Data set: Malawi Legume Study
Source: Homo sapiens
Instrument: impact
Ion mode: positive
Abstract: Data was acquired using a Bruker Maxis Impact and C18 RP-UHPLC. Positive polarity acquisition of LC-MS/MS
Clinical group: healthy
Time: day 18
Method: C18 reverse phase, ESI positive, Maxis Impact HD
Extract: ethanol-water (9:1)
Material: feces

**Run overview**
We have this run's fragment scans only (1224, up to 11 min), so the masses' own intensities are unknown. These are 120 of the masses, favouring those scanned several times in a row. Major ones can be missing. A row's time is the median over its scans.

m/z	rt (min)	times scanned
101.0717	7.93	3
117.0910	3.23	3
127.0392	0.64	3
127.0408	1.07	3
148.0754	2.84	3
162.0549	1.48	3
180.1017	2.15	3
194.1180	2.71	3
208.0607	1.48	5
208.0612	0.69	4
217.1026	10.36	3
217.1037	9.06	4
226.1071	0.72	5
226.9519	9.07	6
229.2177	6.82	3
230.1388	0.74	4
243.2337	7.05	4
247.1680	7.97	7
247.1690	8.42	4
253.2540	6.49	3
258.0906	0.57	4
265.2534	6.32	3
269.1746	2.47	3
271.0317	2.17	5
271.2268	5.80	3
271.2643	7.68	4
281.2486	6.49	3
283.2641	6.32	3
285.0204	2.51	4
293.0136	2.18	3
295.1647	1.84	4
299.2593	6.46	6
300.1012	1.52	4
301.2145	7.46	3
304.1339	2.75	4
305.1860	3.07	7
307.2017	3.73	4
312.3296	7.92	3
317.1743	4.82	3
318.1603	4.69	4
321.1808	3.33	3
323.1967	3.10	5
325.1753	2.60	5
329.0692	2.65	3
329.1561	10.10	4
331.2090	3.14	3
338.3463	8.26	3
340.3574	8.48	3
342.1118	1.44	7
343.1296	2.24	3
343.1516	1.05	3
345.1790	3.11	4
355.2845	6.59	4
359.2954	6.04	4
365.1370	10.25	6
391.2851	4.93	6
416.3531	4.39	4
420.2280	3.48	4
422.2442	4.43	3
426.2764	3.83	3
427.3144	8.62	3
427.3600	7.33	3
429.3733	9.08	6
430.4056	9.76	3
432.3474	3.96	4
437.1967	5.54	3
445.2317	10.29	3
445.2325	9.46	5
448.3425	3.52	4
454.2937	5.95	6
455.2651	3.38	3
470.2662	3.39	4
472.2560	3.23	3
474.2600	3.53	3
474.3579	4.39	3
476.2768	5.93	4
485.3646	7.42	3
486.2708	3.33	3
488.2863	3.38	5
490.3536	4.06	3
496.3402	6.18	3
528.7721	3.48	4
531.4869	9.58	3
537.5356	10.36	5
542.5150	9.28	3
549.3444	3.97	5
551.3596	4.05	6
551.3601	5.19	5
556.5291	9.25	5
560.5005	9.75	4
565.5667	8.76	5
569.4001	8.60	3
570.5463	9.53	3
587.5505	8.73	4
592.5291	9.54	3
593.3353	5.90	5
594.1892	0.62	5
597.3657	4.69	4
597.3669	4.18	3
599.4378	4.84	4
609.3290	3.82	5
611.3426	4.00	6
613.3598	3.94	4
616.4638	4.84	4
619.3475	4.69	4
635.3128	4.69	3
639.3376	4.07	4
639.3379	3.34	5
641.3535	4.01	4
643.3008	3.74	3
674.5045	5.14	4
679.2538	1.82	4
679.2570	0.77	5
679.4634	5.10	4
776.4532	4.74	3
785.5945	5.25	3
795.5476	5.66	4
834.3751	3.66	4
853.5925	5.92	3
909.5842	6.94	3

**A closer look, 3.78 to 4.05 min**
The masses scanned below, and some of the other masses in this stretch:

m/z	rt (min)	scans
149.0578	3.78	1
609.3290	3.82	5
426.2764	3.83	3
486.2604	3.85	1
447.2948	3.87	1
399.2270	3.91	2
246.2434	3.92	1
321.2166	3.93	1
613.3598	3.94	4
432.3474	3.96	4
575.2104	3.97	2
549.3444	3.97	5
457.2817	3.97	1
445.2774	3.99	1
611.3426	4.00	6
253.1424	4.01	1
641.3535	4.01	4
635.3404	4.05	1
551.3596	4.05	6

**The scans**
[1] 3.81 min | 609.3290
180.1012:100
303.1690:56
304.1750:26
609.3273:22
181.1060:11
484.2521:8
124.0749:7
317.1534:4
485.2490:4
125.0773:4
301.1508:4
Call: Ion C33H45N4O7+, likely [M+H]+ of C33H44N4O7; structure open. (p = 0.84).
Peaks: m/z 609.3273 precursor; m/z 484.2521 C31H34NO4+; m/z 317.1534 C22H21O2+; m/z 303.1690 C17H23N2O3+; m/z 180.1012 C10H14NO2+; m/z 124.0749 C7H10NO+

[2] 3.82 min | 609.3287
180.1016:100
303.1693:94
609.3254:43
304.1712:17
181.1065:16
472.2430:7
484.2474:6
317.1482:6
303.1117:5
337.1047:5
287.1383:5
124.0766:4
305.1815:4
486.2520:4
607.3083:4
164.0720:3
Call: Ion C33H45N4O7+, likely [M+H]+ of C33H44N4O7; structure open. (p = 0.84).
Peaks: m/z 609.3254 precursor; m/z 472.2430 C25H34N3O6+; m/z 303.1693 C17H23N2O3+; m/z 303.1117 C19H15N2O2+; m/z 287.1383 C16H19N2O3+; m/z 180.1016 C10H14NO2+; m/z 124.0766 C7H10NO+

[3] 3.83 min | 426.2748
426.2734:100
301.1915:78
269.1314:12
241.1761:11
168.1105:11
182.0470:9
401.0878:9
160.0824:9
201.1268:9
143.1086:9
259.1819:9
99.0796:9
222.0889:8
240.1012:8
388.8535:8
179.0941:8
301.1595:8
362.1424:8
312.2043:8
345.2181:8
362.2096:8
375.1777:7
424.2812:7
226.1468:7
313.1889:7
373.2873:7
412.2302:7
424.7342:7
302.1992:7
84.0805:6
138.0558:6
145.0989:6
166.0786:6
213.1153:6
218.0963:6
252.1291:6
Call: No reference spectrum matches. No confident formula. Low-mass fragments fit 138.0558 C7H8NO2+, 84.0805 C5H10N+.

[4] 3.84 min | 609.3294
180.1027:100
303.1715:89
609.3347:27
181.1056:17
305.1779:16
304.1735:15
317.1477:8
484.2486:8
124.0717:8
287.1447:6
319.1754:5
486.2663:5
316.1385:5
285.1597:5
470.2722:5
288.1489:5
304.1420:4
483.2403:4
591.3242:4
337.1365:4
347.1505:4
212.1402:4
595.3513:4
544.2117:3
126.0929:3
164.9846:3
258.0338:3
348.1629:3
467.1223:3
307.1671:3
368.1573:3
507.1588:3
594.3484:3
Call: Ion C33H45N4O7+, likely [M+H]+ of C33H44N4O7; structure open. (p = 0.82).
Peaks: m/z 609.3347 precursor; m/z 486.2663 C31H36NO4+; m/z 484.2486 C31H34NO4+; m/z 483.2403 C28H35O7+; m/z 470.2722 C31H36NO3+; m/z 316.1385 C14H22NO7+; m/z 303.1715 C17H23N2O3+; m/z 288.1489 C19H18N3+; m/z 287.1447 C21H19O+; m/z 285.1597 C17H21N2O2+; m/z 180.1027 C10H14NO2+

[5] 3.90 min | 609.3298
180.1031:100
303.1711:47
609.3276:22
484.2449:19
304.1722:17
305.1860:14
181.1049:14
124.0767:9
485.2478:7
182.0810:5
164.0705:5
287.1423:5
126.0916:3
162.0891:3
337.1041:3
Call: Ion C33H45N4O7+, likely [M+H]+ of C33H44N4O7; structure open. (p = 0.84). Likely class: Tetrapyrroles and derivatives.
Peaks: m/z 609.3276 precursor; m/z 305.1860 C17H25N2O3+; m/z 303.1711 C17H23N2O3+; m/z 287.1423 C21H19O+; m/z 182.0810 C9H12NO3+; m/z 180.1031 C10H14NO2+; m/z 164.0705 C9H10NO2+; m/z 124.0767 C7H10NO+

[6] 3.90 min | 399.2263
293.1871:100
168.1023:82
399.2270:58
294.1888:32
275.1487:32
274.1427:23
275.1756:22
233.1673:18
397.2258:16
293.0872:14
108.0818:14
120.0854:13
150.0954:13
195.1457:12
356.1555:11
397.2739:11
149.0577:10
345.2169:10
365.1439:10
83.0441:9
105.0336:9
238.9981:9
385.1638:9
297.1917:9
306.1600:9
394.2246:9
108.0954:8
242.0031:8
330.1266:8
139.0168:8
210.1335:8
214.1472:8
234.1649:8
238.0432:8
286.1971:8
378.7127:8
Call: Ion C23H31N2O4+, likely [M+H]+ of C23H30N2O4; structure open. A better scan would help confirm this. (p = 0.74).
Peaks: m/z 399.2270 precursor; m/z 345.2169 C20H29N2O3+ (C3H2O lost); m/z 293.1871 C16H25N2O3+; m/z 275.1756 C16H23N2O2+; m/z 274.1427 C16H20NO3+; m/z 168.1023 C9H14NO2+; m/z 108.0818 C7H10N+; m/z 105.0336 C7H5O+

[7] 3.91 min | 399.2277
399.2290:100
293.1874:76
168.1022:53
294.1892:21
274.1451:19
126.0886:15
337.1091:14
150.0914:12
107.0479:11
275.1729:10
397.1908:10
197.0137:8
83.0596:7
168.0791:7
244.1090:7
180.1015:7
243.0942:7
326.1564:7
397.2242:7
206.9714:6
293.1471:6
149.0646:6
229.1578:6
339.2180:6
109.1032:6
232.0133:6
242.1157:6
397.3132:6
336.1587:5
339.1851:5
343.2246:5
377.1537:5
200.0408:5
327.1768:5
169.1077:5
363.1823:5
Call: Ion C23H31N2O4+, likely [M+H]+ of C23H30N2O4; structure open. A better scan would help confirm this. (p = 0.78).
Peaks: m/z 399.2290 precursor; m/z 343.2246 C22H31O3+ (CN2O lost); m/z 336.1587 C21H22NO3+; m/z 293.1874 C16H25N2O3+; m/z 274.1451 C16H20NO3+; m/z 229.1578 C16H21O+; m/z 180.1015 C10H14NO2+; m/z 168.1022 C9H14NO2+; m/z 150.0914 C9H12NO+; m/z 107.0479 C7H7O+; m/z 83.0596 C4H7N2+

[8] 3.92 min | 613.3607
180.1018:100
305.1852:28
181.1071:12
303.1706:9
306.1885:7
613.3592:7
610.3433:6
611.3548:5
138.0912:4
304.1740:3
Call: Ion formula probably C33H49N4O7+. (p = 0.70).
Peaks: m/z 305.1852 C17H25N2O3+; m/z 303.1706 C17H23N2O3+; m/z 180.1018 C10H14NO2+; m/z 138.0912 C8H12NO+

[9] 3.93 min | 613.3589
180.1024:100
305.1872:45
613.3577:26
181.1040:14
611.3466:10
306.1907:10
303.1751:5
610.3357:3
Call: Ion formula probably C33H49N4O7+. (p = 0.70). Likely class: Tetrapyrroles and derivatives.
Peaks: m/z 613.3577 precursor; m/z 305.1872 C17H25N2O3+; m/z 303.1751 C22H23O+; m/z 180.1024 C10H14NO2+

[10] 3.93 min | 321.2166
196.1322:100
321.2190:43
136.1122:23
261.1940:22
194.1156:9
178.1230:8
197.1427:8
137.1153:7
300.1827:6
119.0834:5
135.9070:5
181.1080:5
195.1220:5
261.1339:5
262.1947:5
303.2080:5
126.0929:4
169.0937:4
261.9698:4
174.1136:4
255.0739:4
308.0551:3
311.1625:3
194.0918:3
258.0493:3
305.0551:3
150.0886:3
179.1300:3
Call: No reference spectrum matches. Tentative formulas, best first: C18H29N2O3+ 0.78. If right, neutral C18H28N2O3, [M+H]+. Assuming C18H29N2O3+: fragment formulas: 303.2080 C18H27N2O2+, 196.1322 C11H18NO2+, 178.1230 C11H16NO+, 136.1122 C9H14N+. Precursor loses C2H4O2 to 261.1940.

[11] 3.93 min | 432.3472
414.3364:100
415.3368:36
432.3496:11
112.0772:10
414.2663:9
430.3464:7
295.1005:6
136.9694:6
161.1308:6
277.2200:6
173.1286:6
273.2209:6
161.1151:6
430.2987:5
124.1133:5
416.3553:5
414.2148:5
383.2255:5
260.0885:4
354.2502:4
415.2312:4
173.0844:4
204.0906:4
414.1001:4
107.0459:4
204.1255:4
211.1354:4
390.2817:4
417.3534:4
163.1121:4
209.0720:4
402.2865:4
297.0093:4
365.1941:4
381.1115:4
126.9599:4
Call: The ion is C27H46NO3+. (p = 0.97).
Peaks: m/z 432.3496 precursor; m/z 414.3364 C27H44NO2+ (H2O lost); m/z 273.2209 C19H29O+; m/z 124.1133 C8H14N+

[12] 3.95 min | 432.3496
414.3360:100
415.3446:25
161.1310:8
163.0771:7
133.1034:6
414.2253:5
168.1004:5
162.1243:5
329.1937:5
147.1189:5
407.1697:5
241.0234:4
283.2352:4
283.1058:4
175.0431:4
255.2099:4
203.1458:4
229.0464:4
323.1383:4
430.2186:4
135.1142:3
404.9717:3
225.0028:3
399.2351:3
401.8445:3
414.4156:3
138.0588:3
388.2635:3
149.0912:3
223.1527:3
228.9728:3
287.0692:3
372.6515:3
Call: The ion is C27H46NO3+. (p = 0.90).
Peaks: m/z 414.3360 C27H44NO2+ (H2O lost); m/z 255.2099 C19H27+

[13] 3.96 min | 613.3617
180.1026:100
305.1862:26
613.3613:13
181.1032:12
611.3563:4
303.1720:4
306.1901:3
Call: Ion formula probably C33H49N4O7+. (p = 0.70).
Peaks: m/z 305.1862 C17H25N2O3+; m/z 180.1026 C10H14NO2+

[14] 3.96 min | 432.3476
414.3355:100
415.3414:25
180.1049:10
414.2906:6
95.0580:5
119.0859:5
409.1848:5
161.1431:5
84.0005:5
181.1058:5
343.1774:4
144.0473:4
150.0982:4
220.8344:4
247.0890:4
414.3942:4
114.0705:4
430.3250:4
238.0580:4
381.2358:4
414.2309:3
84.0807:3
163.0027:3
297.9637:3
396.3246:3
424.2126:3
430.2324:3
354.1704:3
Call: The ion is C27H46NO3+. (p = 1.00).
Peaks: m/z 414.3355 C27H44NO2+ (H2O lost); m/z 119.0859 C9H11+

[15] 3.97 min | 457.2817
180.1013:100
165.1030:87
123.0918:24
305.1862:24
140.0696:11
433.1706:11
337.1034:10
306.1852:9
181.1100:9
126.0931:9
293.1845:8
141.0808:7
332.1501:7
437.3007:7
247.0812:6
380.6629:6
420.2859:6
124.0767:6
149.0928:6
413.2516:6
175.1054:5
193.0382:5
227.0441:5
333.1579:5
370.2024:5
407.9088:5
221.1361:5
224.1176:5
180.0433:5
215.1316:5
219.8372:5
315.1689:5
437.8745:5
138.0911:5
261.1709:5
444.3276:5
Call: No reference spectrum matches. No confident formula. Low-mass fragments fit 124.0767 C7H10NO+, 123.0918 C7H11N2+.

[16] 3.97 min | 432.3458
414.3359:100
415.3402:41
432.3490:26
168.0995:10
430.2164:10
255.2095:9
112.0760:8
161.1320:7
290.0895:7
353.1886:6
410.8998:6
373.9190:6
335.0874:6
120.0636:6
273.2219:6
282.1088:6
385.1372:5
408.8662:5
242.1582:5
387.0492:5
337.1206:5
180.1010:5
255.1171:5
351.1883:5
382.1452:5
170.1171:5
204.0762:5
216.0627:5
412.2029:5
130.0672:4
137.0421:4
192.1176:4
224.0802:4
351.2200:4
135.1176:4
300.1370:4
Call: Ion formula probably C27H46NO3+. (p = 0.84).
Peaks: m/z 432.3490 precursor; m/z 414.3359 C27H44NO2+ (H2O lost); m/z 273.2219 C19H29O+; m/z 255.2095 C19H27+; m/z 180.1010 C10H14NO2+; m/z 170.1171 C9H16NO2+; m/z 161.1320 C12H17+; m/z 135.1176 C10H15+; m/z 112.0760 C6H10NO+

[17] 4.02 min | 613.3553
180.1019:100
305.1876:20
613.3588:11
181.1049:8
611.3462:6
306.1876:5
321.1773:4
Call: Ion C33H49N4O7+, likely [M+H]+ of C33H48N4O7; structure open. (p = 0.70).
Peaks: m/z 613.3588 precursor; m/z 306.1876 C21H24NO+; m/z 305.1876 C17H25N2O3+; m/z 180.1019 C10H14NO2+

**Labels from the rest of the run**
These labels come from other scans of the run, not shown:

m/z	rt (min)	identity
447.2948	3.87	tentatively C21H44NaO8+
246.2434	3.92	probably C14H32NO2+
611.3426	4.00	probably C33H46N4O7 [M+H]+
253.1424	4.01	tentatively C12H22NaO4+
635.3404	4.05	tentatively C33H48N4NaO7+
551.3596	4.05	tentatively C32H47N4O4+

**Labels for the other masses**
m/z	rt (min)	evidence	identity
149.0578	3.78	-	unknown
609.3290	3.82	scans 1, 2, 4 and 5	probably C33H44N4O7 [M+H]+
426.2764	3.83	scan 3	unknown
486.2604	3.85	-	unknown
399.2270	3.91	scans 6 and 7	probably C23H30N2O4 [M+H]+
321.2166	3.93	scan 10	unknown
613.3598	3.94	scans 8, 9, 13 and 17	probably C33H48N4O7 [M+H]+
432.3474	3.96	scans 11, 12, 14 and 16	C27H46NO3+
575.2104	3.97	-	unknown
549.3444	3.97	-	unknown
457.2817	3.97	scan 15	unknown
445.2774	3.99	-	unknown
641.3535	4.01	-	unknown